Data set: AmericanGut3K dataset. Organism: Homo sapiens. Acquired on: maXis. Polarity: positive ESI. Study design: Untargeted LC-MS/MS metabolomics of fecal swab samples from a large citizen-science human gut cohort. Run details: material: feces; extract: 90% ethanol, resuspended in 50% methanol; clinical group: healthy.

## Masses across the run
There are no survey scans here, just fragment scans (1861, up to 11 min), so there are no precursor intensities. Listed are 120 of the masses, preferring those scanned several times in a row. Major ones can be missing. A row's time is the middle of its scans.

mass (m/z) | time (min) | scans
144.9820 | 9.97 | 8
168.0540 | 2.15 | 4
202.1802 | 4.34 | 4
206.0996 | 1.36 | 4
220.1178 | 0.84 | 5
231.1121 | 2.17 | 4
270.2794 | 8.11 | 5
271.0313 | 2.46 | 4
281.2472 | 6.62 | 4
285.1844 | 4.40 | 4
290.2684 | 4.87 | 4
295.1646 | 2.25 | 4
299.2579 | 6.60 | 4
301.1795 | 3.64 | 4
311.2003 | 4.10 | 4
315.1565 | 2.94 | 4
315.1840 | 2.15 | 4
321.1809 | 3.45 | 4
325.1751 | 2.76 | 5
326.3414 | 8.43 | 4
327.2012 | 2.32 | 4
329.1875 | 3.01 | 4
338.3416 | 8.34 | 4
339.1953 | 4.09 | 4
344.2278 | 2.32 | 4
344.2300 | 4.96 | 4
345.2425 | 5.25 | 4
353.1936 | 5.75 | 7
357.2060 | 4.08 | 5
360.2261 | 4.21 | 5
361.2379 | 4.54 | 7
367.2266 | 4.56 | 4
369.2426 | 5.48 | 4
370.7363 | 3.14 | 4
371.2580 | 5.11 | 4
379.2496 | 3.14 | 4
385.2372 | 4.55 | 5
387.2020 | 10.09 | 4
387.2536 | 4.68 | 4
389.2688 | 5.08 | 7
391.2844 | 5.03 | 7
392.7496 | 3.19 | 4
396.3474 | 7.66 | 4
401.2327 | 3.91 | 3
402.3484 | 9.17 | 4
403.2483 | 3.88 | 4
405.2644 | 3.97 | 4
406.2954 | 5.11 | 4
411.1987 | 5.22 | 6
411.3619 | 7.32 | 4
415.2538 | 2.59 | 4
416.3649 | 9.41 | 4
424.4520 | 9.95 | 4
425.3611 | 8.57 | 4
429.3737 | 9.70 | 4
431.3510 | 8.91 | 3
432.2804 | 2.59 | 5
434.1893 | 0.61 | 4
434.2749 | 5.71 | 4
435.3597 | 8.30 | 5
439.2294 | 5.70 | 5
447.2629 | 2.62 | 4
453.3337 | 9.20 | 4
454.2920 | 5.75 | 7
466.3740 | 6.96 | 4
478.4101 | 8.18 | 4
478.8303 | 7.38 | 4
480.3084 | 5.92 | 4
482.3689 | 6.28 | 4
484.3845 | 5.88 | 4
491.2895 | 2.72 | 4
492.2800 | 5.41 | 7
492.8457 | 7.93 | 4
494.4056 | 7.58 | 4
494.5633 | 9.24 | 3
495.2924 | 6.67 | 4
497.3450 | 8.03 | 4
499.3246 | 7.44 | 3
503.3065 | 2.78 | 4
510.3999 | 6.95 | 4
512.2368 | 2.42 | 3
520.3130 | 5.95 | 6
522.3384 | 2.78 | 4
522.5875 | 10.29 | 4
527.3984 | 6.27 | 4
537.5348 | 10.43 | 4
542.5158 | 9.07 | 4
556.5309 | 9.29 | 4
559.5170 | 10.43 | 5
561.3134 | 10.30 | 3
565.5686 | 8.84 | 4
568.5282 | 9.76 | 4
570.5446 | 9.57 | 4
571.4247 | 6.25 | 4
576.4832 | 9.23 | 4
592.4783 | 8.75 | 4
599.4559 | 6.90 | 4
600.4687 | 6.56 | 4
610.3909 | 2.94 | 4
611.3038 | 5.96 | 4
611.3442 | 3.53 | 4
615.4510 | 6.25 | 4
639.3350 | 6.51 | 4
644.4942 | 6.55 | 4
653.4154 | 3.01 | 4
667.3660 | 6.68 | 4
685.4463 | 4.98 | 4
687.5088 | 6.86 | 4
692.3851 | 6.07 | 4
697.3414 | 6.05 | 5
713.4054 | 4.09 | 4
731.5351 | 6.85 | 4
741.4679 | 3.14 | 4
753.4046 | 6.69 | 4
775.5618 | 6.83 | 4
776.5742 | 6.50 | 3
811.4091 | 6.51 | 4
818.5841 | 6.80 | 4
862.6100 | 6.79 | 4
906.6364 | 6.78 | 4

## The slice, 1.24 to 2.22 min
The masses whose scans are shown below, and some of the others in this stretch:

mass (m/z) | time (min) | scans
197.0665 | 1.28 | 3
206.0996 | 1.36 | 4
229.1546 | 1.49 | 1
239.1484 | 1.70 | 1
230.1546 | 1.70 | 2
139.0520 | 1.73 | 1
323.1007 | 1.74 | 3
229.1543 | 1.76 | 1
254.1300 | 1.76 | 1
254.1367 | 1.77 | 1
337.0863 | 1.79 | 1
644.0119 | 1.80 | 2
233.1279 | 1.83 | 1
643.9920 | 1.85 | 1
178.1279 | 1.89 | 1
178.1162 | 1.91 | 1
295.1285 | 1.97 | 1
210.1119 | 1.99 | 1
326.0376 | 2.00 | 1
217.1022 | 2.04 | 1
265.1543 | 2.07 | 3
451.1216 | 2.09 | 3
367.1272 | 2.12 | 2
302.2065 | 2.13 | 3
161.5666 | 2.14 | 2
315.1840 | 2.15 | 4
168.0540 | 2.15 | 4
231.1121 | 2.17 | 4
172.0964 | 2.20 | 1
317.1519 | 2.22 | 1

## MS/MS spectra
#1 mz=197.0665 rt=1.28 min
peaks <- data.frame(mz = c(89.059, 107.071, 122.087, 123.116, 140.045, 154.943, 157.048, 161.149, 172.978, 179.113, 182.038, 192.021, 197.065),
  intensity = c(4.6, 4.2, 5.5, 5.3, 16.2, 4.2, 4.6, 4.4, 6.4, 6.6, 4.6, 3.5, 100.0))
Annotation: Tentatively 1,7-dimethyluric acid, Cn1c(=O)[nH]c2[nH]c(=O)n(C)c2c1=O or a related isomer (C7H8N4O3, [M+H]+).

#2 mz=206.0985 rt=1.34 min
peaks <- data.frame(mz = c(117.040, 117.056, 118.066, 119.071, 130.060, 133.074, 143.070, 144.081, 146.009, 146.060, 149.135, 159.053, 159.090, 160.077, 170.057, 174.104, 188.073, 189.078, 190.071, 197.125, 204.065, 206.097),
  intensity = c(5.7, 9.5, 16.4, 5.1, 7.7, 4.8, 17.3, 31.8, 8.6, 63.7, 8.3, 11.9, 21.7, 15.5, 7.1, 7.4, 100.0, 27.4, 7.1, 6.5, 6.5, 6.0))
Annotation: Small ions: 144.081 C10H10N+, 118.066 C8H8N+.

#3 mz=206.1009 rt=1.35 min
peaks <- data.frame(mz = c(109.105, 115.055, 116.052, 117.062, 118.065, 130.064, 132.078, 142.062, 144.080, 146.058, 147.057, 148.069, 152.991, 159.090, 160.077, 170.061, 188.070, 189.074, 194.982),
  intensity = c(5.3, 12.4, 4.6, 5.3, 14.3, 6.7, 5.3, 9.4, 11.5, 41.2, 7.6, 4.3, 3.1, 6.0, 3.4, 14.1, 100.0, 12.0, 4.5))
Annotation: Small ions: 144.080 C10H10N+, 118.065 C8H8N+, 115.055 C9H7+.

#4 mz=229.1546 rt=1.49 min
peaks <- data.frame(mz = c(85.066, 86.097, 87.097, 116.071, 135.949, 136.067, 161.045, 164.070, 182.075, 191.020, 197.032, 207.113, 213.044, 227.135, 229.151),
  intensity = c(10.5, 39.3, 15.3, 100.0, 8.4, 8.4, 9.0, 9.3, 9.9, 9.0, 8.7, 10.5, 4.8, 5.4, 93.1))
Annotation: Small ions: 116.071 C5H10NO2+, 86.097 C5H12N+, 85.066 C5H9O+. Possible markers: 86.097 (leucine or isoleucine immonium). Ranked ion formulas (unconfirmed): C11H21N2O3+, score 0.26.

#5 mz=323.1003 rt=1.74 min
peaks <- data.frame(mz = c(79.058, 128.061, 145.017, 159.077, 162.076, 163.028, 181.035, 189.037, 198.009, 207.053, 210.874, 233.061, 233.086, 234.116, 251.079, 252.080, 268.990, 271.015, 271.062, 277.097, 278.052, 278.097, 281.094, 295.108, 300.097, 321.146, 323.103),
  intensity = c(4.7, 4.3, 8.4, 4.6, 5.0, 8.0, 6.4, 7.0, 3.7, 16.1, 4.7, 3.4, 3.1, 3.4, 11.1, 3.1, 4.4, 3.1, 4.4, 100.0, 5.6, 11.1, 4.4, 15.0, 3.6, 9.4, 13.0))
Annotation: Tentative composition C18H15N2O4+. This scan alone may not settle the call. Confidence 0.71.
Assigned peaks: 323.103 = C18H15N2O4+ precursor; 295.108 = C17H15N2O3+ (CO lost); 281.094 = C16H13N2O3+ (C2H2O lost); 277.097 = C17H13N2O2+ (CH2O2 lost); 207.053 = C10H9NO4+•

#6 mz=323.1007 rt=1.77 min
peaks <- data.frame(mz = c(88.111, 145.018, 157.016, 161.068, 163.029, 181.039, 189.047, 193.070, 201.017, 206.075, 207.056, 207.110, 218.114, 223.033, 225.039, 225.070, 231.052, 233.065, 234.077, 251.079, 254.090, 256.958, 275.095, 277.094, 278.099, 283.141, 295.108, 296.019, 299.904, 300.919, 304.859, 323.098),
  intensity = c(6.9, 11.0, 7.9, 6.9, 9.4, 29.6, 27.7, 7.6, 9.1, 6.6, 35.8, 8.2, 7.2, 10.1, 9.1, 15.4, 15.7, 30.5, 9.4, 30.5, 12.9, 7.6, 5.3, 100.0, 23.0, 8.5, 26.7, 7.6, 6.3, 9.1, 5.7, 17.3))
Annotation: Reads as metal adduct ion. Confidence 0.51.

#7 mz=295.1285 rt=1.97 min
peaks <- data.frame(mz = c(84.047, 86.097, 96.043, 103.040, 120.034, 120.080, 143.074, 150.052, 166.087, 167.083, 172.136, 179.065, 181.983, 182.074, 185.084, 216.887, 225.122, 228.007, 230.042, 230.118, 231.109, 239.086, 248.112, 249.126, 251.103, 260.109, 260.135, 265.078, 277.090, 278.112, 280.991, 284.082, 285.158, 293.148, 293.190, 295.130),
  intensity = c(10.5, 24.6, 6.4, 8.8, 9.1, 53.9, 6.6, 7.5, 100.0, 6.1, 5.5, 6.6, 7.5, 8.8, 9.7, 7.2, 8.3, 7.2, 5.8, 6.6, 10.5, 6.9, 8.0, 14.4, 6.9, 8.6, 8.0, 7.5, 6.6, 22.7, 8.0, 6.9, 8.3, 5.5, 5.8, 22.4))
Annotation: C14H19N2O5+; most likely C14H18N2O5 as [M+H]+. No structure assigned. Confidence 0.94. Class: Carboxylic acids and derivatives.
Assigned peaks: 295.130 = C14H19N2O5+ precursor; 251.103 = C12H15N2O4+ (C2H4O lost); 225.122 = C11H17N2O3+ (C3H2O2 lost); 166.087 = C9H12NO2+; 120.080 = C8H10N+; 86.097 = C5H12N+
Ranked candidates for C14H18N2O5 [M+H]+: Glutamylphenylalanine, NC(CCC(=O)NC(Cc1ccccc1)C(=O)O)C(=O)O, p=0.30; 4-amino-4-[(1-carboxy-2-phenylethyl)carbamoyl]butanoic acid, NC(CCC(=O)O)C(=O)NC(Cc1ccccc1)C(=O)O, p=0.04; something else, p=0.66

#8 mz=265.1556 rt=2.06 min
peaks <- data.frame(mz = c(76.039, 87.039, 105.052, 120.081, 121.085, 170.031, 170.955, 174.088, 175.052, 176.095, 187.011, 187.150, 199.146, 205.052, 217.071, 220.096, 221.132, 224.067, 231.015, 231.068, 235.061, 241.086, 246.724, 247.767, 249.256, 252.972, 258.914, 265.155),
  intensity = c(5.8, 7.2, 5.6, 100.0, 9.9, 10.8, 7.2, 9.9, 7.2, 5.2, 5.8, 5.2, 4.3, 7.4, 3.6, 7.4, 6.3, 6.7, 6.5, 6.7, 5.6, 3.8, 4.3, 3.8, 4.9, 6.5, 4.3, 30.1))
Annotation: C14H21N2O3+; most likely C14H20N2O3 as [M+H]+. No structure assigned. This scan alone may not settle the call. Confidence 0.88.
Assigned peaks: 265.155 = C14H21N2O3+ precursor; 220.096 = C12H14NO3+ (C2H7N lost); 120.081 = C8H10N+; 76.039 = C2H6NO2+
Ranked candidates for C14H20N2O3 [M+H]+: Phenylalanylvaline, CC(C)C(NC(=O)C(N)Cc1ccccc1)C(=O)O, p=0.13; something else, p=0.87

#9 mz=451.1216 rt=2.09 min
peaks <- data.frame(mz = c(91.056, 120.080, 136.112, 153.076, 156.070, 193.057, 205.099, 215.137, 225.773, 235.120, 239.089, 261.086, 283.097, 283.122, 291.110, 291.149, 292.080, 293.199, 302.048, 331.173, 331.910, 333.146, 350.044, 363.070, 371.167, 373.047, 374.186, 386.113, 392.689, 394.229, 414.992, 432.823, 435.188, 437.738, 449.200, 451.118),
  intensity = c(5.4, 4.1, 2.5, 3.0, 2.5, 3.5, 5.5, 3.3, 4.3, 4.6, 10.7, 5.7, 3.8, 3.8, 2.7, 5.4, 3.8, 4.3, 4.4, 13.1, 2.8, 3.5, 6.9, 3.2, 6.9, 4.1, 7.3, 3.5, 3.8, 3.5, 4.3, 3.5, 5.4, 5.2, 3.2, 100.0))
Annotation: Small ions: 136.112 C9H14N+, 120.080 C8H10N+. Possible markers: 120.080 (phenylalanine immonium).

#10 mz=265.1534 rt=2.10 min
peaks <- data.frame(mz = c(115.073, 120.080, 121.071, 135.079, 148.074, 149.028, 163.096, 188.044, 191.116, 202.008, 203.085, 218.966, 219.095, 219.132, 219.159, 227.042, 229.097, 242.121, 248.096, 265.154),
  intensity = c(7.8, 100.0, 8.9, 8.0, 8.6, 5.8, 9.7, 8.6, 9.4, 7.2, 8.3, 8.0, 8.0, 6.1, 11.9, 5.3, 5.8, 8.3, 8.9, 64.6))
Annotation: Likely Phenylalanylvaline, CC(C)C(NC(=O)C(N)Cc1ccccc1)C(=O)O or a close isomer (C14H20N2O3, [M+H]+). Confidence 0.75. Class: Carboxylic acids and derivatives. This scan alone may not settle the call.
Assigned peaks: 265.154 = C14H21N2O3+ precursor; 120.080 = C8H10N+

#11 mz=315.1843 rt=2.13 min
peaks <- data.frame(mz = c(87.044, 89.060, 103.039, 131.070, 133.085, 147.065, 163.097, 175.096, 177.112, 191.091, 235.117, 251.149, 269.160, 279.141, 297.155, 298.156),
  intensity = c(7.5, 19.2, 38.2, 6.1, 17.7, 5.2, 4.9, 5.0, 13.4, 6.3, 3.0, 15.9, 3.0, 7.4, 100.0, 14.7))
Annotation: Probably not a sample metabolite as such: magnesium adduct ion, MgC15H31O3S+. Confidence 0.50.

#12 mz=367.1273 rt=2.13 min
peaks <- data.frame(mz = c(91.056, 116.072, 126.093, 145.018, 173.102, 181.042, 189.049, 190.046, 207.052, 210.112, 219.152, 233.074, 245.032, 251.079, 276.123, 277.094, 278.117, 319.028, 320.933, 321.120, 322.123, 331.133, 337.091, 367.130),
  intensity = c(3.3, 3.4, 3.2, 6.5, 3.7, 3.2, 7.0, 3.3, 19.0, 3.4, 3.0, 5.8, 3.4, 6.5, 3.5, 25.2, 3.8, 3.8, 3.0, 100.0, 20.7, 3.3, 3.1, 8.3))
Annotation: Tentative composition C20H19N2O5+. This scan alone may not settle the call.

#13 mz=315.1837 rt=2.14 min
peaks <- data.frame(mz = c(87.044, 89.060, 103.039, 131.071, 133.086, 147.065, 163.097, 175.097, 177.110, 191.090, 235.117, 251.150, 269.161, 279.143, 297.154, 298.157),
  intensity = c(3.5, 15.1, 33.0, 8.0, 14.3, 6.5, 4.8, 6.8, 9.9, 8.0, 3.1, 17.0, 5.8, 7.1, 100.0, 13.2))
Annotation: Probably not a sample metabolite as such: magnesium adduct ion, MgC15H31O3S+. Confidence 0.50.

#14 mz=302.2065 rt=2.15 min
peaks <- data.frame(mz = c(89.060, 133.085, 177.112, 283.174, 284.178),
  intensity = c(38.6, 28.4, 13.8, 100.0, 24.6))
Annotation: Probably not a sample metabolite as such: magnesium adduct ion, MgC16H31O2Na+. Confidence 0.53.

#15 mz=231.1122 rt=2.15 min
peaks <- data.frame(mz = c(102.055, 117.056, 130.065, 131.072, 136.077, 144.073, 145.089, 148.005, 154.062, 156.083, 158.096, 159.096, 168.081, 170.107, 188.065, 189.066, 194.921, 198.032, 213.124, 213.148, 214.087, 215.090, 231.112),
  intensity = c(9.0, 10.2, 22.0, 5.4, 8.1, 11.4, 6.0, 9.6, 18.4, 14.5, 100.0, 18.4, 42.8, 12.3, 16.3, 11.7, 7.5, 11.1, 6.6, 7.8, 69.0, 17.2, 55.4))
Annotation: Likely Tetrahydroharman-3-carboxylic acid, CC1NC(C(=O)O)Cc2c1[nH]c1ccccc21 (C13H14N2O2, [M+H]+). Confidence 0.70. Class: Harmala alkaloids.
Assigned peaks: 231.112 = C13H15N2O2+ precursor; 214.087 = C13H12NO2+ (NH3 lost); 189.066 = C10H9N2O2+ (C3H6 lost); 168.081 = C12H10N+ (CH5NO2 lost); 158.096 = C11H12N+ (C2H3NO2 lost); 136.077 = C8H10NO+ (C5H5NO lost); 130.065 = C9H8N+ indolylmethyl (quinolinium); 117.056 = C8H7N+•; 102.055 = C4H8NO2+
Ranked candidates for C13H14N2O2 [M+H]+: Tetrahydroharman-3-carboxylic acid, CC1NC(C(=O)O)Cc2c1[nH]c1ccccc21, p=0.70; something else, p=0.30

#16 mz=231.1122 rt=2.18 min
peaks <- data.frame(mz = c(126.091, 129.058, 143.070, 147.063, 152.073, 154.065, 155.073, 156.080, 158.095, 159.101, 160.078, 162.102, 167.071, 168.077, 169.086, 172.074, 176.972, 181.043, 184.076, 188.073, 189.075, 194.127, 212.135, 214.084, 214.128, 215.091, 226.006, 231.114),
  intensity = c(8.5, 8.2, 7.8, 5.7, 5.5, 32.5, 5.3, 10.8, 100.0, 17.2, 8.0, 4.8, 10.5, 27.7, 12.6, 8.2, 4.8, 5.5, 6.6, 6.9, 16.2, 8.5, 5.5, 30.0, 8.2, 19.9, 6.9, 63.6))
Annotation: C13H15N2O2+; most likely C13H14N2O2 as [M+H]+. No structure assigned. Confidence 0.72.
Assigned peaks: 231.114 = C13H15N2O2+ precursor; 184.076 = C12H10NO+ (CH5NO lost); 158.095 = C11H12N+ (C2H3NO2 lost); 156.080 = C11H10N+ (C2H5NO2 lost); 154.065 = C11H8N+ (C2H7NO2 lost); 126.091 = C7H12NO+
Ranked candidates for C13H14N2O2 [M+H]+: Tetrahydroharman-3-carboxylic acid, CC1NC(C(=O)O)Cc2c1[nH]c1ccccc21, p=0.14; Cn1c2c(c3ccccc31)CC(O)CNC2=O, p=0.04; something else, p=0.82

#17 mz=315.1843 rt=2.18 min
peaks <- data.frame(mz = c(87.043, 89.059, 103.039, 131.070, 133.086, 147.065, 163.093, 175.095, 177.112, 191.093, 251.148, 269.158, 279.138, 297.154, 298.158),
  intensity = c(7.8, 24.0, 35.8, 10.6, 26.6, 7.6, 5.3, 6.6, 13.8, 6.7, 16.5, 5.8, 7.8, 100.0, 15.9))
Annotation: Probably not a sample metabolite as such: magnesium adduct ion, MgC15H31O3S+. Confidence 0.50.

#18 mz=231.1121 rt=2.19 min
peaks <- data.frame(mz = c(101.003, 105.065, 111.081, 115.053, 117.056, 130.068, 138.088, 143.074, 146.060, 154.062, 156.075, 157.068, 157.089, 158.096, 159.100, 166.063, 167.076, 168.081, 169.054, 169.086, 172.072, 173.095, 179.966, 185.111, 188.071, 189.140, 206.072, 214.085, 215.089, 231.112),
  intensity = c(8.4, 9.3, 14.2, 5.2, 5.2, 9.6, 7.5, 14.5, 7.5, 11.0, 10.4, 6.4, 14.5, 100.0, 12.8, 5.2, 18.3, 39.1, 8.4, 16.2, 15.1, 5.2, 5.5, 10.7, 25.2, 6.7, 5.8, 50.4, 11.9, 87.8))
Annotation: Likely Tetrahydroharman-3-carboxylic acid, CC1NC(C(=O)O)Cc2c1[nH]c1ccccc21 (C13H14N2O2, [M+H]+). Confidence 0.83. Class: Harmala alkaloids.
Assigned peaks: 231.112 = C13H15N2O2+ precursor; 214.085 = C13H12NO2+ (NH3 lost); 188.071 = C11H10NO2+ (C2H5N lost); 168.081 = C12H10N+ (CH5NO2 lost); 158.096 = C11H12N+ (C2H3NO2 lost); 157.089 = C11H11N+•; 146.060 = C9H8NO+ (C4H7NO lost); 115.053 = C9H7+; 111.081 = C7H11O+; 105.065 = C3H9N2O2+
Ranked candidates for C13H14N2O2 [M+H]+: Tetrahydroharman-3-carboxylic acid, CC1NC(C(=O)O)Cc2c1[nH]c1ccccc21, p=0.83; something else, p=0.17

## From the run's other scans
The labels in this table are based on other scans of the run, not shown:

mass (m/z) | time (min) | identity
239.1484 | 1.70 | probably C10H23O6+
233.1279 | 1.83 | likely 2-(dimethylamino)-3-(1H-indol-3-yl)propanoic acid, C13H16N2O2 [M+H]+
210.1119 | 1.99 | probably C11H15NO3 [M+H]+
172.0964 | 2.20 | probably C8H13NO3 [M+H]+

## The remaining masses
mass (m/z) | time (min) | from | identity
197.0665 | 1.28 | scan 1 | tentatively 1,7-dimethyluric acid or an isomer, C7H8N4O3 [M+H]+
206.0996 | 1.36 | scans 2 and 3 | unassigned
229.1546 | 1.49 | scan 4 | unassigned
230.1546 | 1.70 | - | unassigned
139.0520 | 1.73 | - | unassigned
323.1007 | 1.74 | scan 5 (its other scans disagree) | tentatively C18H15N2O4+
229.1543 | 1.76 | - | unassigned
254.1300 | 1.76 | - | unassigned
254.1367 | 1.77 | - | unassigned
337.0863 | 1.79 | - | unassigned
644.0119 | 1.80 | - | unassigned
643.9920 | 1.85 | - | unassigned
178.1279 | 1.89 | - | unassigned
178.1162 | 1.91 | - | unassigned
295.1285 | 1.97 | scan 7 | probably C14H18N2O5 [M+H]+
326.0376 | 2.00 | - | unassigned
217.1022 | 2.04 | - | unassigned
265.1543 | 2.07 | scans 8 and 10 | likely Phenylalanylvaline or an isomer, C14H20N2O3 [M+H]+
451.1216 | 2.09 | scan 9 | unassigned
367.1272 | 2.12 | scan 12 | tentatively C20H19N2O5+
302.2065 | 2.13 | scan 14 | probably a magnesium adduct ion
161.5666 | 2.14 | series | probably an ethoxylated polymer, one of a series with steps of C2H4O
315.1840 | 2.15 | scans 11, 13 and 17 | probably a magnesium adduct ion
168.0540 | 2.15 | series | probably an ethoxylated polymer, one of a series with steps of C2H4O
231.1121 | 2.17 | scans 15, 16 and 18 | likely Tetrahydroharman-3-carboxylic acid, C13H14N2O2 [M+H]+
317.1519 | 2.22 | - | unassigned